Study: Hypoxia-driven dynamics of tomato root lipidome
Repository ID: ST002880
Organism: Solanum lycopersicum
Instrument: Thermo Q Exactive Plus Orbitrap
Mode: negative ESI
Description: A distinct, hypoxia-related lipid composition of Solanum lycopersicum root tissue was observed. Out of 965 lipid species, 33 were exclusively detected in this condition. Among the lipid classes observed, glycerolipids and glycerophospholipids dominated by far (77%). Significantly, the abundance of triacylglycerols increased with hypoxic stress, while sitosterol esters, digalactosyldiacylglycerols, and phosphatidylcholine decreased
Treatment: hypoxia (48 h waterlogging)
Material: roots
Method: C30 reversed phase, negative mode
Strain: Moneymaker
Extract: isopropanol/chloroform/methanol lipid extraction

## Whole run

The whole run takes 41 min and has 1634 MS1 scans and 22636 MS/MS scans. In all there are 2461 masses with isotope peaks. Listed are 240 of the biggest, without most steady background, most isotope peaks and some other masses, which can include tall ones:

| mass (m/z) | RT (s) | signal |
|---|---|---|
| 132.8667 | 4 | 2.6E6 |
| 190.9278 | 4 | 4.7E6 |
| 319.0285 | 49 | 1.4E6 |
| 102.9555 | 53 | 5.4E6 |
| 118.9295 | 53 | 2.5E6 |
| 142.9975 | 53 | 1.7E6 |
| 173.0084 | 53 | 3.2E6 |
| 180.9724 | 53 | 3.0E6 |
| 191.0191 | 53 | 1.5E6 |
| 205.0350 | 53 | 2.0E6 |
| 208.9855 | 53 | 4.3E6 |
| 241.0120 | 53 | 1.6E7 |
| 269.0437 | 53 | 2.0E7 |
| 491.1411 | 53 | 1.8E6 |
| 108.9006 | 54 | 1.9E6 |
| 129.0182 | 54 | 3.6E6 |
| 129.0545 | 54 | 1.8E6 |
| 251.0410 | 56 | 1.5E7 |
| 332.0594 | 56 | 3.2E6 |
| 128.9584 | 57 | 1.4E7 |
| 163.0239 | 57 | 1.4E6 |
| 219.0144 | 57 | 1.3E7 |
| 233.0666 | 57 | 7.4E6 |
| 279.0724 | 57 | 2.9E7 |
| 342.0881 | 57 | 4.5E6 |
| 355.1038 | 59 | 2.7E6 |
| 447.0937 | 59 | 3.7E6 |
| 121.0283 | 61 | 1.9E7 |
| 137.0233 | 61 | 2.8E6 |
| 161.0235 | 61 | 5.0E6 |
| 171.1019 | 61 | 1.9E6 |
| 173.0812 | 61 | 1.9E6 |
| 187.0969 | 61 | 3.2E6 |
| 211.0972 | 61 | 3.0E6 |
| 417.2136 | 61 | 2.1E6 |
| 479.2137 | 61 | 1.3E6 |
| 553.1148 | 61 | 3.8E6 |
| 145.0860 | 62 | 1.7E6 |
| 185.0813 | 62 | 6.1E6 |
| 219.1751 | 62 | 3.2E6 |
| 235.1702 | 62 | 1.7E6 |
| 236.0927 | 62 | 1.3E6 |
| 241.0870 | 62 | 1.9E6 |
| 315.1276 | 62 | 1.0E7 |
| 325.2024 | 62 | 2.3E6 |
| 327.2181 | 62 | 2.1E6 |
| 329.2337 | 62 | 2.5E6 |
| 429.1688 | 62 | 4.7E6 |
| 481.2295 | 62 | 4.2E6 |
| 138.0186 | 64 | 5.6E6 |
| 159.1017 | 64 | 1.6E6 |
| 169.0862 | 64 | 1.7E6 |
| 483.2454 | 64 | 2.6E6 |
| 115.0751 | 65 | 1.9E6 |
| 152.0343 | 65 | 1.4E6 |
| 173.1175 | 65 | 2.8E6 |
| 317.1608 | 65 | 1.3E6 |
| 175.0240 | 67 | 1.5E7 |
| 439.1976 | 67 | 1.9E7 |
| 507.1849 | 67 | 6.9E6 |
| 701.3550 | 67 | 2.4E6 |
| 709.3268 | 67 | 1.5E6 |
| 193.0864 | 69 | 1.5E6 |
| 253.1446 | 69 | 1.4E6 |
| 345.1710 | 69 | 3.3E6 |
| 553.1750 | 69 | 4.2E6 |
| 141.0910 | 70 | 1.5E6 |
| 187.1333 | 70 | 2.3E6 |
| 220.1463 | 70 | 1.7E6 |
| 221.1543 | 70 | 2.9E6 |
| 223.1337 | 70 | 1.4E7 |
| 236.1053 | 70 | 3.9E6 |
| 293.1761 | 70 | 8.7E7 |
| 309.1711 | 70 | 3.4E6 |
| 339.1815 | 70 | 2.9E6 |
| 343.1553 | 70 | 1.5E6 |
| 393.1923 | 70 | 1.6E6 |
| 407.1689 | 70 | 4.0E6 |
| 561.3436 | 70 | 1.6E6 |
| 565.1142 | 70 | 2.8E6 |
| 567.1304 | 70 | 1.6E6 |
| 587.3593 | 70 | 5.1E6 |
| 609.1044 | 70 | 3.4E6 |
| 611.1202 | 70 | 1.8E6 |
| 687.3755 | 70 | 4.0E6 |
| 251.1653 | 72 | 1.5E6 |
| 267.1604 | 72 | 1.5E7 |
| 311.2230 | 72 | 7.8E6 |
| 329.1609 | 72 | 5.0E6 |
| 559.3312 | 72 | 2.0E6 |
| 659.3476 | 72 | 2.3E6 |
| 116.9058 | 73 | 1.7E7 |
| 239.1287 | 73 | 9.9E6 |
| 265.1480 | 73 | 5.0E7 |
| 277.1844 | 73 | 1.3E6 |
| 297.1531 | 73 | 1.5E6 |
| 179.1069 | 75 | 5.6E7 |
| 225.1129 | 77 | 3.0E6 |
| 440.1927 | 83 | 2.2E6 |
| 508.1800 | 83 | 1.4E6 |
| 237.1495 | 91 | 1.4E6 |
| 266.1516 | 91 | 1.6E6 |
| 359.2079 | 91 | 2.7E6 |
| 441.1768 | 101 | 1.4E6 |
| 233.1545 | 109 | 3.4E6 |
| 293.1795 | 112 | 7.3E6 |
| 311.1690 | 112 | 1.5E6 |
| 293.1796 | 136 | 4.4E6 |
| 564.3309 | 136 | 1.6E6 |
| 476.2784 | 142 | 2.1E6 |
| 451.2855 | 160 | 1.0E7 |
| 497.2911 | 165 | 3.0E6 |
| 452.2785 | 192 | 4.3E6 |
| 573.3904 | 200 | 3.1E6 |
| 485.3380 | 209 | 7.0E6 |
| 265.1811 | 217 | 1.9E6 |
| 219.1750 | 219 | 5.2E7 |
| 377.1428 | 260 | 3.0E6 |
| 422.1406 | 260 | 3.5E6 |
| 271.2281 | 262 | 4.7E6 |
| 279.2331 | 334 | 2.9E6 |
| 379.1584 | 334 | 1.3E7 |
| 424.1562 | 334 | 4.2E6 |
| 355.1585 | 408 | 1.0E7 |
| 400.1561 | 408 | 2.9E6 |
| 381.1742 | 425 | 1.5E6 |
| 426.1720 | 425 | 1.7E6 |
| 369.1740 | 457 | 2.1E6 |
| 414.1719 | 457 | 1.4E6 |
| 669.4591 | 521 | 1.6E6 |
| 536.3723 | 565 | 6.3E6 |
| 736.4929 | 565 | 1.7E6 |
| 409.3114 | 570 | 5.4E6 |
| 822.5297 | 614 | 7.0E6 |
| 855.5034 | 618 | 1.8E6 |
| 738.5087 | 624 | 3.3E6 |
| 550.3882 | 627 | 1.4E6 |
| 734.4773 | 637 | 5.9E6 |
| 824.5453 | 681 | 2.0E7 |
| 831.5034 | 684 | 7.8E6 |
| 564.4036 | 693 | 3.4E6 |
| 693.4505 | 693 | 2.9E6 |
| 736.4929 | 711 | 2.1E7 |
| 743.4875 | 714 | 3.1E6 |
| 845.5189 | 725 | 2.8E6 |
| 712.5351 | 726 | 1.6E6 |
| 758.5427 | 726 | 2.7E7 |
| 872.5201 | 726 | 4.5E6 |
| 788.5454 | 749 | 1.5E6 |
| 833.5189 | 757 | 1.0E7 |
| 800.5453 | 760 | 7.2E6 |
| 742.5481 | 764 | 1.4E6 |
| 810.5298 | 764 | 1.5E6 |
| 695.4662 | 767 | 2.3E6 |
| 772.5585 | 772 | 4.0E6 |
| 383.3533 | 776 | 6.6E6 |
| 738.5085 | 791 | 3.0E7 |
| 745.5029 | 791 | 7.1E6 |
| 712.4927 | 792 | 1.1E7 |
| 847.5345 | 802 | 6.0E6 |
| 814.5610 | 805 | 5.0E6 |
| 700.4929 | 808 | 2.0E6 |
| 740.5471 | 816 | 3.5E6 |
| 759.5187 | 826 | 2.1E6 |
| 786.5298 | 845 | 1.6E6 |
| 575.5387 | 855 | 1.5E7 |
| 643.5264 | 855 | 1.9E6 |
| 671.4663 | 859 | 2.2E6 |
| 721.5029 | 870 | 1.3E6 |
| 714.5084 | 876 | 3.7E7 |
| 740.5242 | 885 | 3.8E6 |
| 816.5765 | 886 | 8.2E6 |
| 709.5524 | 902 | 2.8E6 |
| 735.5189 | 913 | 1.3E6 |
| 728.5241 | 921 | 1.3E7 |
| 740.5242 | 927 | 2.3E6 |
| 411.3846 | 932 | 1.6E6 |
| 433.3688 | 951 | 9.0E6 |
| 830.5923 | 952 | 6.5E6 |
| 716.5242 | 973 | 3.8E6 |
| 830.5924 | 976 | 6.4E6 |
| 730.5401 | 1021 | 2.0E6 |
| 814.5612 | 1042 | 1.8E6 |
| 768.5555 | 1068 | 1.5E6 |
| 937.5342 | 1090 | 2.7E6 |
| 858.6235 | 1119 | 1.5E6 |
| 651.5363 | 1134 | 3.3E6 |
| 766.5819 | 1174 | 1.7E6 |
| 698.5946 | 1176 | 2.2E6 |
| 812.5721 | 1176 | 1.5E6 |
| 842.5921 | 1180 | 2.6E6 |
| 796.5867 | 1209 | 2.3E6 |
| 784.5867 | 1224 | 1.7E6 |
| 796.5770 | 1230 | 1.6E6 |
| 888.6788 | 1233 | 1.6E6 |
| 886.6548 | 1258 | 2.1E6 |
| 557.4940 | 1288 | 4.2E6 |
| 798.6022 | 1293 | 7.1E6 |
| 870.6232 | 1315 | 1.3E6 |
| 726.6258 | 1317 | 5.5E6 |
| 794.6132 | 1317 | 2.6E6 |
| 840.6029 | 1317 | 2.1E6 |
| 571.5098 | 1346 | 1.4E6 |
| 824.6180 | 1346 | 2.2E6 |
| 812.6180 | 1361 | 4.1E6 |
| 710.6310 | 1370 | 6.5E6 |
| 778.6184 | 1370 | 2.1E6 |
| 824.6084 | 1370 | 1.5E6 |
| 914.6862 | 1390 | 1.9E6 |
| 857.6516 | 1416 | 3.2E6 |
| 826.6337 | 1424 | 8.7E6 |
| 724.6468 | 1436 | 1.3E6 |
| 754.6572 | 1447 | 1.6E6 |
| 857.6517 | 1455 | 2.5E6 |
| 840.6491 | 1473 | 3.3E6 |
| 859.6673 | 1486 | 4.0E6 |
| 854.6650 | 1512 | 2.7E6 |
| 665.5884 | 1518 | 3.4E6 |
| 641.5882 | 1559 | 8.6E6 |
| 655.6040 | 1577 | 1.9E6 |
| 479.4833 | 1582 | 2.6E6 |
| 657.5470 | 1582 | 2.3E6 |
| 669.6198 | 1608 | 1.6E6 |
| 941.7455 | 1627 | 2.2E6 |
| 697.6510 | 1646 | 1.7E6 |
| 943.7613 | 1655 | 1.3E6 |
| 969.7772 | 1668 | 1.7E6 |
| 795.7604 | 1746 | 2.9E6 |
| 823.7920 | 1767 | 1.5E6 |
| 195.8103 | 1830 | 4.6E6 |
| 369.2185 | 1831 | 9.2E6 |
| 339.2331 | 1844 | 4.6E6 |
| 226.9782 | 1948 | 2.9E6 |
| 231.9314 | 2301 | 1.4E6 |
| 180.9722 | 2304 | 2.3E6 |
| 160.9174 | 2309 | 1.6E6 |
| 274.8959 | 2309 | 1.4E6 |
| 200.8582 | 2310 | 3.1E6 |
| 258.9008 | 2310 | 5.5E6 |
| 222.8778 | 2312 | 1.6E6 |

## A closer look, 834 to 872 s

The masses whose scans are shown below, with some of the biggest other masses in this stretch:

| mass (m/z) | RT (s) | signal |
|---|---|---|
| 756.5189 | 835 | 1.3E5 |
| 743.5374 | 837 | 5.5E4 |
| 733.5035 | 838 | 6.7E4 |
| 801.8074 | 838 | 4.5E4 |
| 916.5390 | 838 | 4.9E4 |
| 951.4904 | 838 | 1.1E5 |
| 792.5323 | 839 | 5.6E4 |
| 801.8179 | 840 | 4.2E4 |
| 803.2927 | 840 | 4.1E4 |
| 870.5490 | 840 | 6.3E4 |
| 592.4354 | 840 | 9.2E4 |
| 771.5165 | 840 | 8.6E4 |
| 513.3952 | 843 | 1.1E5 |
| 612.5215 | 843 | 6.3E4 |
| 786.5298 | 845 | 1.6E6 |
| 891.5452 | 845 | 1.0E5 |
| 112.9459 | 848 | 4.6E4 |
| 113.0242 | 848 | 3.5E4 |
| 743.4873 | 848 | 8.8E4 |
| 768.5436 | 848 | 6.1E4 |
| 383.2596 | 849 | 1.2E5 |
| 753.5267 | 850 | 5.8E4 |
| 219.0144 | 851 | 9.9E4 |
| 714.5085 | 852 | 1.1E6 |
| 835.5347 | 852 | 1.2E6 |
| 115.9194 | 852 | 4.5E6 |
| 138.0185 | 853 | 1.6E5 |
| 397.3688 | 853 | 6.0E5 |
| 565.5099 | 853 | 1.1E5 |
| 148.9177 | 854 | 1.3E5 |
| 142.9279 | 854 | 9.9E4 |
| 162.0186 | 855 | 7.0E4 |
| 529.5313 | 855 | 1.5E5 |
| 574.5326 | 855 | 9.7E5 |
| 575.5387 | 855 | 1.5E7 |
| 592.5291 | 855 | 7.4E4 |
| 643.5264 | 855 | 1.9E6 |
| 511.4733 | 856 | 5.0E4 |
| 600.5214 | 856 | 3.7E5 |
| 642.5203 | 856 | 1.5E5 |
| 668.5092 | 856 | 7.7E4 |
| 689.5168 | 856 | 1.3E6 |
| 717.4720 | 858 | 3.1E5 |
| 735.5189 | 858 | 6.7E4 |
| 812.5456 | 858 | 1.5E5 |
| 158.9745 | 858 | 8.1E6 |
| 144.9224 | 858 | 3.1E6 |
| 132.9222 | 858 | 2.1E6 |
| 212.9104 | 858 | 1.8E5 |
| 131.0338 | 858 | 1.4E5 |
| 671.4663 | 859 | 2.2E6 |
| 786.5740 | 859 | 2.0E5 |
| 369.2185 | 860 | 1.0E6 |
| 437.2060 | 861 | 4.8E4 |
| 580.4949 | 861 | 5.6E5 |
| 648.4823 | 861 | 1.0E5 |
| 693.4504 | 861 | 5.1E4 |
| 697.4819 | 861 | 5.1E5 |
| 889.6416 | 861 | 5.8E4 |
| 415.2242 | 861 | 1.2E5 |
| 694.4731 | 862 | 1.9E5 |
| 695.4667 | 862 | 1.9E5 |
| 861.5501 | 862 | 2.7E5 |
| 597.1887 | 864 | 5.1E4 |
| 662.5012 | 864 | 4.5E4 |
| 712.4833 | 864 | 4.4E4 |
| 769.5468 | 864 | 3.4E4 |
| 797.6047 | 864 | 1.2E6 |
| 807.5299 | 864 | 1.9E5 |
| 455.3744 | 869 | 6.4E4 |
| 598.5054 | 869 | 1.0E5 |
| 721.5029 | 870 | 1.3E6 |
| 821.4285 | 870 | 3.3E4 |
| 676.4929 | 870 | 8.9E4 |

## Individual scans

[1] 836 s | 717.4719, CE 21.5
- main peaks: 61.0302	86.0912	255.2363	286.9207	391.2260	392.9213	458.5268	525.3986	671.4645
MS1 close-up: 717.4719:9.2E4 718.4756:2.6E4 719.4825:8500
Composition C38H70O10P-; not identified further. Likely class: Glycerophospholipids.
Peak assignments:
- m/z 671.4645 C37H68O8P- loss of CH2O2
- m/z 391.2260 C19H36O6P-
- m/z 61.0302 C2H5O2-

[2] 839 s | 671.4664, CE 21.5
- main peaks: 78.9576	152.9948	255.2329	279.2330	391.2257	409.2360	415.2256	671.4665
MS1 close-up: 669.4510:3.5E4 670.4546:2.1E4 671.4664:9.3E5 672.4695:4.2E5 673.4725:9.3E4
Elutes with scan 1, and together they fit one molecule, C37H69O8P, as [M+HCOO]- there and [M-H]- here. Level 3: PA 16:0_18:2 | C37H69O8P | [M-H]-.
Peak assignments:
- m/z 671.4665 C37H68O8P- (precursor)
- m/z 415.2256 C21H36O6P-
- m/z 409.2360 C19H38O7P-
- m/z 391.2257 C19H36O6P-
- m/z 279.2330 C18H31O2-
- m/z 255.2329 C16H31O2-

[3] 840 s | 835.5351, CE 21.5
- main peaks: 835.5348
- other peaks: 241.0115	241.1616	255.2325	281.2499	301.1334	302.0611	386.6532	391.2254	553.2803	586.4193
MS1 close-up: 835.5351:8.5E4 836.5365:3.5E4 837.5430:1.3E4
The fragments point to phosphatidylinositol: PI 16:0_18:1, C43H81O13P, [M-H]-. Double-bond positions are not determined.
Peak assignments:
- m/z 835.5348 C43H80O13P- (precursor)
- m/z 391.2254 C19H36O6P-
- m/z 255.2325 C16H31O2-
- m/z 241.0115 C6H10O8P-

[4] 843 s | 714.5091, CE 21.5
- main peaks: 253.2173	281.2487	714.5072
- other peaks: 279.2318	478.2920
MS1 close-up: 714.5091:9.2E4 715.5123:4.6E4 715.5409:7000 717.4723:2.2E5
C39H73NO8P-; most likely C39H74NO8P as [M-H]-. No structure assigned. Likely class: Glycerophospholipids.
Peak assignments:
- m/z 714.5072 C39H73NO8P- (precursor)
- m/z 281.2487 C18H33O2-
- m/z 253.2173 C16H29O2-

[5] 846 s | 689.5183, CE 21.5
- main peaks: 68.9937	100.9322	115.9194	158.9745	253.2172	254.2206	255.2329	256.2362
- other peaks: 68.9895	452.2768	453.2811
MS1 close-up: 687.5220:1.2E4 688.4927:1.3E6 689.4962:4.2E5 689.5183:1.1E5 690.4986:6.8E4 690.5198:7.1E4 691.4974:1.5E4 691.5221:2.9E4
Reads as inorganic or metal-containing ion. This scan alone may not settle the call. The spectrum may be mixed.

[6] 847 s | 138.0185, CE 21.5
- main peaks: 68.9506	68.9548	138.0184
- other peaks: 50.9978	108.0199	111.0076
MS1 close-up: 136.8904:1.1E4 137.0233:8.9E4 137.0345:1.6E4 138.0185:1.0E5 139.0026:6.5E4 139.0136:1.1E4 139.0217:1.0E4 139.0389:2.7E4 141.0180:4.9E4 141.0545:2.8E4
Reads as inorganic or metal-containing ion.

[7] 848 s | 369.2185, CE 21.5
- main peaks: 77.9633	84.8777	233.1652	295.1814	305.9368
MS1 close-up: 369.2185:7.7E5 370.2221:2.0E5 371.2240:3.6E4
Ion formula probably C22H29N2O3-.
Peak assignments:
- m/z 295.1814 C19H23N2O- loss of C3H6O2
- m/z 233.1652 C14H21N2O- loss of C8H8O2

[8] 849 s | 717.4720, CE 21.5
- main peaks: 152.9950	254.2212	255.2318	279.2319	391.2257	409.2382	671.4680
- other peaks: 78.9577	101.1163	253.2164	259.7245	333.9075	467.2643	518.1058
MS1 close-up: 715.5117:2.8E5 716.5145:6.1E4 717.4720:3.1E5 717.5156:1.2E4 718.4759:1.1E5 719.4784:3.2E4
Elutes with scan 2, and the two masses fit one molecule, C37H69O8P, as [M-H]- there and [M+HCOO]- here. The ion is then C38H70O10P-.

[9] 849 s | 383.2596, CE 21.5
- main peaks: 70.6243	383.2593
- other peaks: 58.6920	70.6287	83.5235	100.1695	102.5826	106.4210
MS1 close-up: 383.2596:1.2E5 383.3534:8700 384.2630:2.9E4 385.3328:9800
Composition C25H35O3-; not identified further. This scan alone may not settle the call.

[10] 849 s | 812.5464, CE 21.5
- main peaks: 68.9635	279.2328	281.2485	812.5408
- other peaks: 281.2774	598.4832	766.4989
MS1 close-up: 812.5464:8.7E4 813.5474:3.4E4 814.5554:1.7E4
Composition C44H79NO10P-; not identified further. Likely class: Glycerophospholipids. This scan alone may not settle the call.
Peak assignments:
- m/z 812.5408 C44H79NO10P- (precursor)
- m/z 281.2485 C18H33O2-
- m/z 279.2328 C18H31O2-

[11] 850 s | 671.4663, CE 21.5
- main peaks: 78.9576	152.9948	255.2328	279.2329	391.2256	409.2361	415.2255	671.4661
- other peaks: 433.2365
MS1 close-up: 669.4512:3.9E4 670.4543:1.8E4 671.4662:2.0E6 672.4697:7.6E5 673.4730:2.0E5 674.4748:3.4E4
This mass peaks at the same time as that of scan 1, and together they fit one molecule, C37H69O8P, as [M+HCOO]- there and [M-H]- here. [M-H]- of PA 16:0_18:2, C37H69O8P (rule-based lipid annotation).
Peak assignments:
- m/z 671.4661 C37H68O8P- (precursor)
- m/z 433.2365 C21H38O7P-
- m/z 415.2255 C21H36O6P-
- m/z 409.2361 C19H38O7P-
- m/z 391.2256 C19H36O6P-
- m/z 279.2329 C18H31O2-
- m/z 255.2328 C16H31O2-

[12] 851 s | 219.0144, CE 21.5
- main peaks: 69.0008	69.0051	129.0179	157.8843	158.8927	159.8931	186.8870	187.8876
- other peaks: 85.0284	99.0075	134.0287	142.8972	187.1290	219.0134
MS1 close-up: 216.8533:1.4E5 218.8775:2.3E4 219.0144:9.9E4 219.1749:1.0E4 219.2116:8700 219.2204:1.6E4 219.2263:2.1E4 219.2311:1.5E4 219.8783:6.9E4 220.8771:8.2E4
Reads as inorganic or metal-containing ion. This scan alone may not settle the call.

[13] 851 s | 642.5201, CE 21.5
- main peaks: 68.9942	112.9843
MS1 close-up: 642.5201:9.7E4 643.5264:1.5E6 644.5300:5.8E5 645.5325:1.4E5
Reads as inorganic or metal-containing ion.

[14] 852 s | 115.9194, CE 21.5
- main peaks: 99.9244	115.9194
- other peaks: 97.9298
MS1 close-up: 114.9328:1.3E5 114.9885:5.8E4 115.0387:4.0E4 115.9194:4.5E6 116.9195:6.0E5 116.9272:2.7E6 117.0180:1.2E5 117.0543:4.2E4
Reads as inorganic or metal-containing ion. This scan alone may not settle the call.

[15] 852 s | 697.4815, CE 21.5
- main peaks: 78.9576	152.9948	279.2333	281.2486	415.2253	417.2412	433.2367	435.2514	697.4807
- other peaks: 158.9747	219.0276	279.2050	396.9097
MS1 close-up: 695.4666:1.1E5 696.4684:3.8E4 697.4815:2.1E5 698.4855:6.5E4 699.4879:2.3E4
Lipid: PA 18:1_18:2 (C39H71O8P, [M-H]-). Double-bond positions are not determined.
Peak assignments:
- m/z 697.4807 C39H70O8P- (precursor)
- m/z 435.2514 C21H40O7P-
- m/z 433.2367 C21H38O7P-
- m/z 417.2412 C21H38O6P-
- m/z 415.2253 C21H36O6P-
- m/z 281.2486 C18H33O2-
- m/z 279.2333 C18H31O2-
- m/z 219.0276 C4H12O8P-

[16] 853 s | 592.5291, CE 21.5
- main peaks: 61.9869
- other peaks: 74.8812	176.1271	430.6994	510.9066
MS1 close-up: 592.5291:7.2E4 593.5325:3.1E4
Reads as inorganic or metal-containing ion.

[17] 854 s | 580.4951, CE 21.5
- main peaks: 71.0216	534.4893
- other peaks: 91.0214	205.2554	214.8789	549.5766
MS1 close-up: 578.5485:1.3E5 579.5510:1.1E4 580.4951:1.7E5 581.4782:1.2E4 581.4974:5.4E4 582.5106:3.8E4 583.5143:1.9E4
Ion formula probably C35H66NO5-.
Peak assignments:
- m/z 534.4893 C34H64NO3- loss of CH2O2

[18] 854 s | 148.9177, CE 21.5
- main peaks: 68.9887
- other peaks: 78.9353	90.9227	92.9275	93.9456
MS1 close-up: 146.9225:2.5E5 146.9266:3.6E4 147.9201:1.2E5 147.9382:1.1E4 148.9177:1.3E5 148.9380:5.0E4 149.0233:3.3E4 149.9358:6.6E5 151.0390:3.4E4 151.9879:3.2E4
Reads as inorganic or metal-containing ion. This scan alone may not settle the call.

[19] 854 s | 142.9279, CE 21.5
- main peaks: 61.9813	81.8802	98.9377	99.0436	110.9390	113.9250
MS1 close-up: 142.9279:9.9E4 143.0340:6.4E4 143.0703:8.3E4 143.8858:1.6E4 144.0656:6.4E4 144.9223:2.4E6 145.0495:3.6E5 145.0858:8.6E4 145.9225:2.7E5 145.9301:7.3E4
Reads as inorganic or metal-containing ion. The spectrum may be mixed.

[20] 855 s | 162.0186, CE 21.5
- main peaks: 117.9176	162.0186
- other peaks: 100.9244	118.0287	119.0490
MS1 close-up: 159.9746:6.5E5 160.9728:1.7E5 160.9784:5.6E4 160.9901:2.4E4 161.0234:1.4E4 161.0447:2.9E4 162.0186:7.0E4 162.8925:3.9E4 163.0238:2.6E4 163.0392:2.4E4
Reads as inorganic or metal-containing ion. This scan alone may not settle the call.

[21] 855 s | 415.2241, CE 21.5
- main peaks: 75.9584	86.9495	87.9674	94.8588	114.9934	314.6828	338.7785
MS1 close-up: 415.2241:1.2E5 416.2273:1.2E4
Ion formula probably C23H31N2O5-. Another ion of the same compound would help confirm this. Much of the strong signal is not assigned to this ion.

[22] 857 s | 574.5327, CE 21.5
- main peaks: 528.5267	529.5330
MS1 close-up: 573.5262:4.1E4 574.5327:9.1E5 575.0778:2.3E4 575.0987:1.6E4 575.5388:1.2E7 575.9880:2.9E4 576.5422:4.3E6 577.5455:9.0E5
Reads as inorganic or metal-containing ion. This scan alone may not settle the call.

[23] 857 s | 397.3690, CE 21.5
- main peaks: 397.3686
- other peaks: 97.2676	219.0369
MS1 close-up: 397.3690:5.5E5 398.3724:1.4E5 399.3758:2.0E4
Composition C25H49O3-; not identified further. This scan alone may not settle the call.

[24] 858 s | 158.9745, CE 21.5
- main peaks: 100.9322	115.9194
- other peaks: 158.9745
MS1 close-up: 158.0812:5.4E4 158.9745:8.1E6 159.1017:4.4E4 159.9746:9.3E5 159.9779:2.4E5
Reads as inorganic or metal-containing ion.

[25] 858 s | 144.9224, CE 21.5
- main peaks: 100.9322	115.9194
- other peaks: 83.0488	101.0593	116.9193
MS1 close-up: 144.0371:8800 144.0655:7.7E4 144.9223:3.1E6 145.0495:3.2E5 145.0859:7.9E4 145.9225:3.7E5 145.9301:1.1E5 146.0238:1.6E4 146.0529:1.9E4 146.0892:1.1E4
Reads as inorganic or metal-containing ion.

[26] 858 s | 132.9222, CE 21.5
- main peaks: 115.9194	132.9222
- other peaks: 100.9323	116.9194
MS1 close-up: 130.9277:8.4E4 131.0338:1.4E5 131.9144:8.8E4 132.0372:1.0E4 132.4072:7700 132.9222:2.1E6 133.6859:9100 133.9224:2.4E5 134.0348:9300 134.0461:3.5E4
Reads as inorganic or metal-containing ion. This scan alone may not settle the call.

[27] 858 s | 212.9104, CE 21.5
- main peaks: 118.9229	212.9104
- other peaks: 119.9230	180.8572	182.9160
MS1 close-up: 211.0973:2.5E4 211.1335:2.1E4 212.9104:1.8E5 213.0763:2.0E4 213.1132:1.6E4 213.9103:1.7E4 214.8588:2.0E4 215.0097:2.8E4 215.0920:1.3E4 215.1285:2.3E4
Reads as inorganic or metal-containing ion.

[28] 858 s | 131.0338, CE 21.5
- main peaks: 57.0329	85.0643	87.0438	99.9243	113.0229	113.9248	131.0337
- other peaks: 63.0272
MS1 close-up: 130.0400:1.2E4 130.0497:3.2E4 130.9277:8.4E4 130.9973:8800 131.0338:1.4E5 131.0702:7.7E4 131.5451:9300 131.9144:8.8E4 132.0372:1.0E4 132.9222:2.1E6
Mass differences fit CO2 to 87.0438. The spectrum may be mixed.

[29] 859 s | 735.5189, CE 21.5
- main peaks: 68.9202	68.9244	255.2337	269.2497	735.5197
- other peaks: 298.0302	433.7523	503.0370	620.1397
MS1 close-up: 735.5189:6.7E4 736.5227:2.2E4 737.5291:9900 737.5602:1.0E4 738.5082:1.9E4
Ion formula probably C39H76O10P-.

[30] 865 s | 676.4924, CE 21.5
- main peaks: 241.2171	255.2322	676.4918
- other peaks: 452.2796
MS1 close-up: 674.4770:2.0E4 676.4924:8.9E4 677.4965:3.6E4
C36H71NO8P-; most likely C36H72NO8P as [M-H]-. No structure assigned. Likely class: Glycerophospholipids.
Peak assignments:
- m/z 676.4918 C36H71NO8P- (precursor)
- m/z 255.2322 C16H31O2-
- m/z 241.2171 C15H29O2-

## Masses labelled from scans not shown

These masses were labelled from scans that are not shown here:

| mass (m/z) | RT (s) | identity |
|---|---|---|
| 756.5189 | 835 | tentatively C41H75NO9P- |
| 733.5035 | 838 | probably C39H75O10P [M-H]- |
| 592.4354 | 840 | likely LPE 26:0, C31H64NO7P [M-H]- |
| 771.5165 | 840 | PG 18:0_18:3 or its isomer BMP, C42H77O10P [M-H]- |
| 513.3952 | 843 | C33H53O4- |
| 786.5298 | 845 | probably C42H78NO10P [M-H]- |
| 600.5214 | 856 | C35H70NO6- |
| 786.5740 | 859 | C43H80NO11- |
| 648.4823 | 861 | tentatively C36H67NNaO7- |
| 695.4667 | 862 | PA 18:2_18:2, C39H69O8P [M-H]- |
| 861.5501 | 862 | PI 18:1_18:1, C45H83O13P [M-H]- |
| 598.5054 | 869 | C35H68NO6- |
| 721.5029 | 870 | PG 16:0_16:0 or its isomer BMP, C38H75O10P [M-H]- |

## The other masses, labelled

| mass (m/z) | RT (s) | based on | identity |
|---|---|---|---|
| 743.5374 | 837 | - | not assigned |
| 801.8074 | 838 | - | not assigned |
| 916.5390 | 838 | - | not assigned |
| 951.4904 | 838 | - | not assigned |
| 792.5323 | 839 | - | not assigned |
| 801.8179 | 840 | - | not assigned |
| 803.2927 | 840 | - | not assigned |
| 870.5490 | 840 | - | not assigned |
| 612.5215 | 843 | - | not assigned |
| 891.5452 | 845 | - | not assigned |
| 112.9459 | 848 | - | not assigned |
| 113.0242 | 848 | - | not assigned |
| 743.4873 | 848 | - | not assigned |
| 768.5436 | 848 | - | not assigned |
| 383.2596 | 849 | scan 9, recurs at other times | probably C25H35O3- (perhaps background, or a peak's tail) |
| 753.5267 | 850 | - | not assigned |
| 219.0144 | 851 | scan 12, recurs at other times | probably an inorganic or metal-containing ion (perhaps background, or a peak's tail) |
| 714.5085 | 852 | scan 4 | probably C39H74NO8P [M-H]- |
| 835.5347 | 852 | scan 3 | PI 16:0_18:1, C43H81O13P [M-H]- |
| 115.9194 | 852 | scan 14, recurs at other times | probably an inorganic or metal-containing ion (perhaps background, or a peak's tail) |
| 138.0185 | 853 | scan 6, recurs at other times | probably an inorganic or metal-containing ion (perhaps background, or a peak's tail) |
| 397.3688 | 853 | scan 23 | probably C25H49O3- |
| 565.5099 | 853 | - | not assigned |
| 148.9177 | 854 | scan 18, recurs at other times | probably an inorganic or metal-containing ion (perhaps background, or a peak's tail) |
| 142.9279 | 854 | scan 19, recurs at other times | probably an inorganic or metal-containing ion (perhaps background, or a peak's tail) |
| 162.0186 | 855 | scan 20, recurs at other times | probably an inorganic or metal-containing ion (perhaps background, or a peak's tail) |
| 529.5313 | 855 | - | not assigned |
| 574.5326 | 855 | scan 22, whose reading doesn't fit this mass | not assigned |
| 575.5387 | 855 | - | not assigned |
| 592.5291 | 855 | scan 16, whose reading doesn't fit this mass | not assigned |
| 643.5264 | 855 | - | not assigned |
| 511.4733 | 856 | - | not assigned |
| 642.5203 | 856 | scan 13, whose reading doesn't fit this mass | not assigned |
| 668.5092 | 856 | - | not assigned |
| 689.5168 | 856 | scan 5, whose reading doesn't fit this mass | not assigned |
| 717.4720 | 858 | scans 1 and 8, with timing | probably [M+HCOO]- of the molecule that gives 671.4663 (PA 16:0_18:2) |
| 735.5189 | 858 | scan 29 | tentatively C39H76O10P- |
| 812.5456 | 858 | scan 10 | probably C44H79NO10P- |
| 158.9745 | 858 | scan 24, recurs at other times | probably an inorganic or metal-containing ion (perhaps background, or a peak's tail) |
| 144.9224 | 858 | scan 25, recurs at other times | probably an inorganic or metal-containing ion (perhaps background, or a peak's tail) |
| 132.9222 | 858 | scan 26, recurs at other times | probably an inorganic or metal-containing ion (perhaps background, or a peak's tail) |
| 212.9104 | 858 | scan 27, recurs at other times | probably an inorganic or metal-containing ion (perhaps background, or a peak's tail) |
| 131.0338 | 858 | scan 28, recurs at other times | not assigned (perhaps background, or a peak's tail) |
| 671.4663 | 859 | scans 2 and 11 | PA 16:0_18:2, C37H69O8P [M-H]- |
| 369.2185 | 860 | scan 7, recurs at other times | tentatively C22H29N2O3- (perhaps background, or a peak's tail) |
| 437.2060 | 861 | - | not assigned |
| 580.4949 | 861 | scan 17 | tentatively C35H66NO5- |
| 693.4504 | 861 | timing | probably [M+Na-2H]- of the molecule that gives 671.4663 (PA 16:0_18:2) |
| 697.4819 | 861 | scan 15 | PA 18:1_18:2, C39H71O8P [M-H]- |
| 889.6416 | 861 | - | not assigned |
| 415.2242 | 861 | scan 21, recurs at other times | tentatively C23H31N2O5- (the spectrum may be mixed) (perhaps background, or a peak's tail) |
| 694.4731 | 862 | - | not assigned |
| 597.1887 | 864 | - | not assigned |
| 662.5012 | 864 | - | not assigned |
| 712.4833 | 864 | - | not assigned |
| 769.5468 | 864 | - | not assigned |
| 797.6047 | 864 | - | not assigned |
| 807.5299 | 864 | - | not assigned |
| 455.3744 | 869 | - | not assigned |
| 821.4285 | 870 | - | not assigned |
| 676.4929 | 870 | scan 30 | probably C36H72NO8P [M-H]- |

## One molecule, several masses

- At 859 s, 3 masses probably come from one molecule, PA 16:0_18:2 (C37H69O8P): 671.4663 [M-H]-, 717.4720 [M+HCOO]- and 693.4504 [M+Na-2H]-.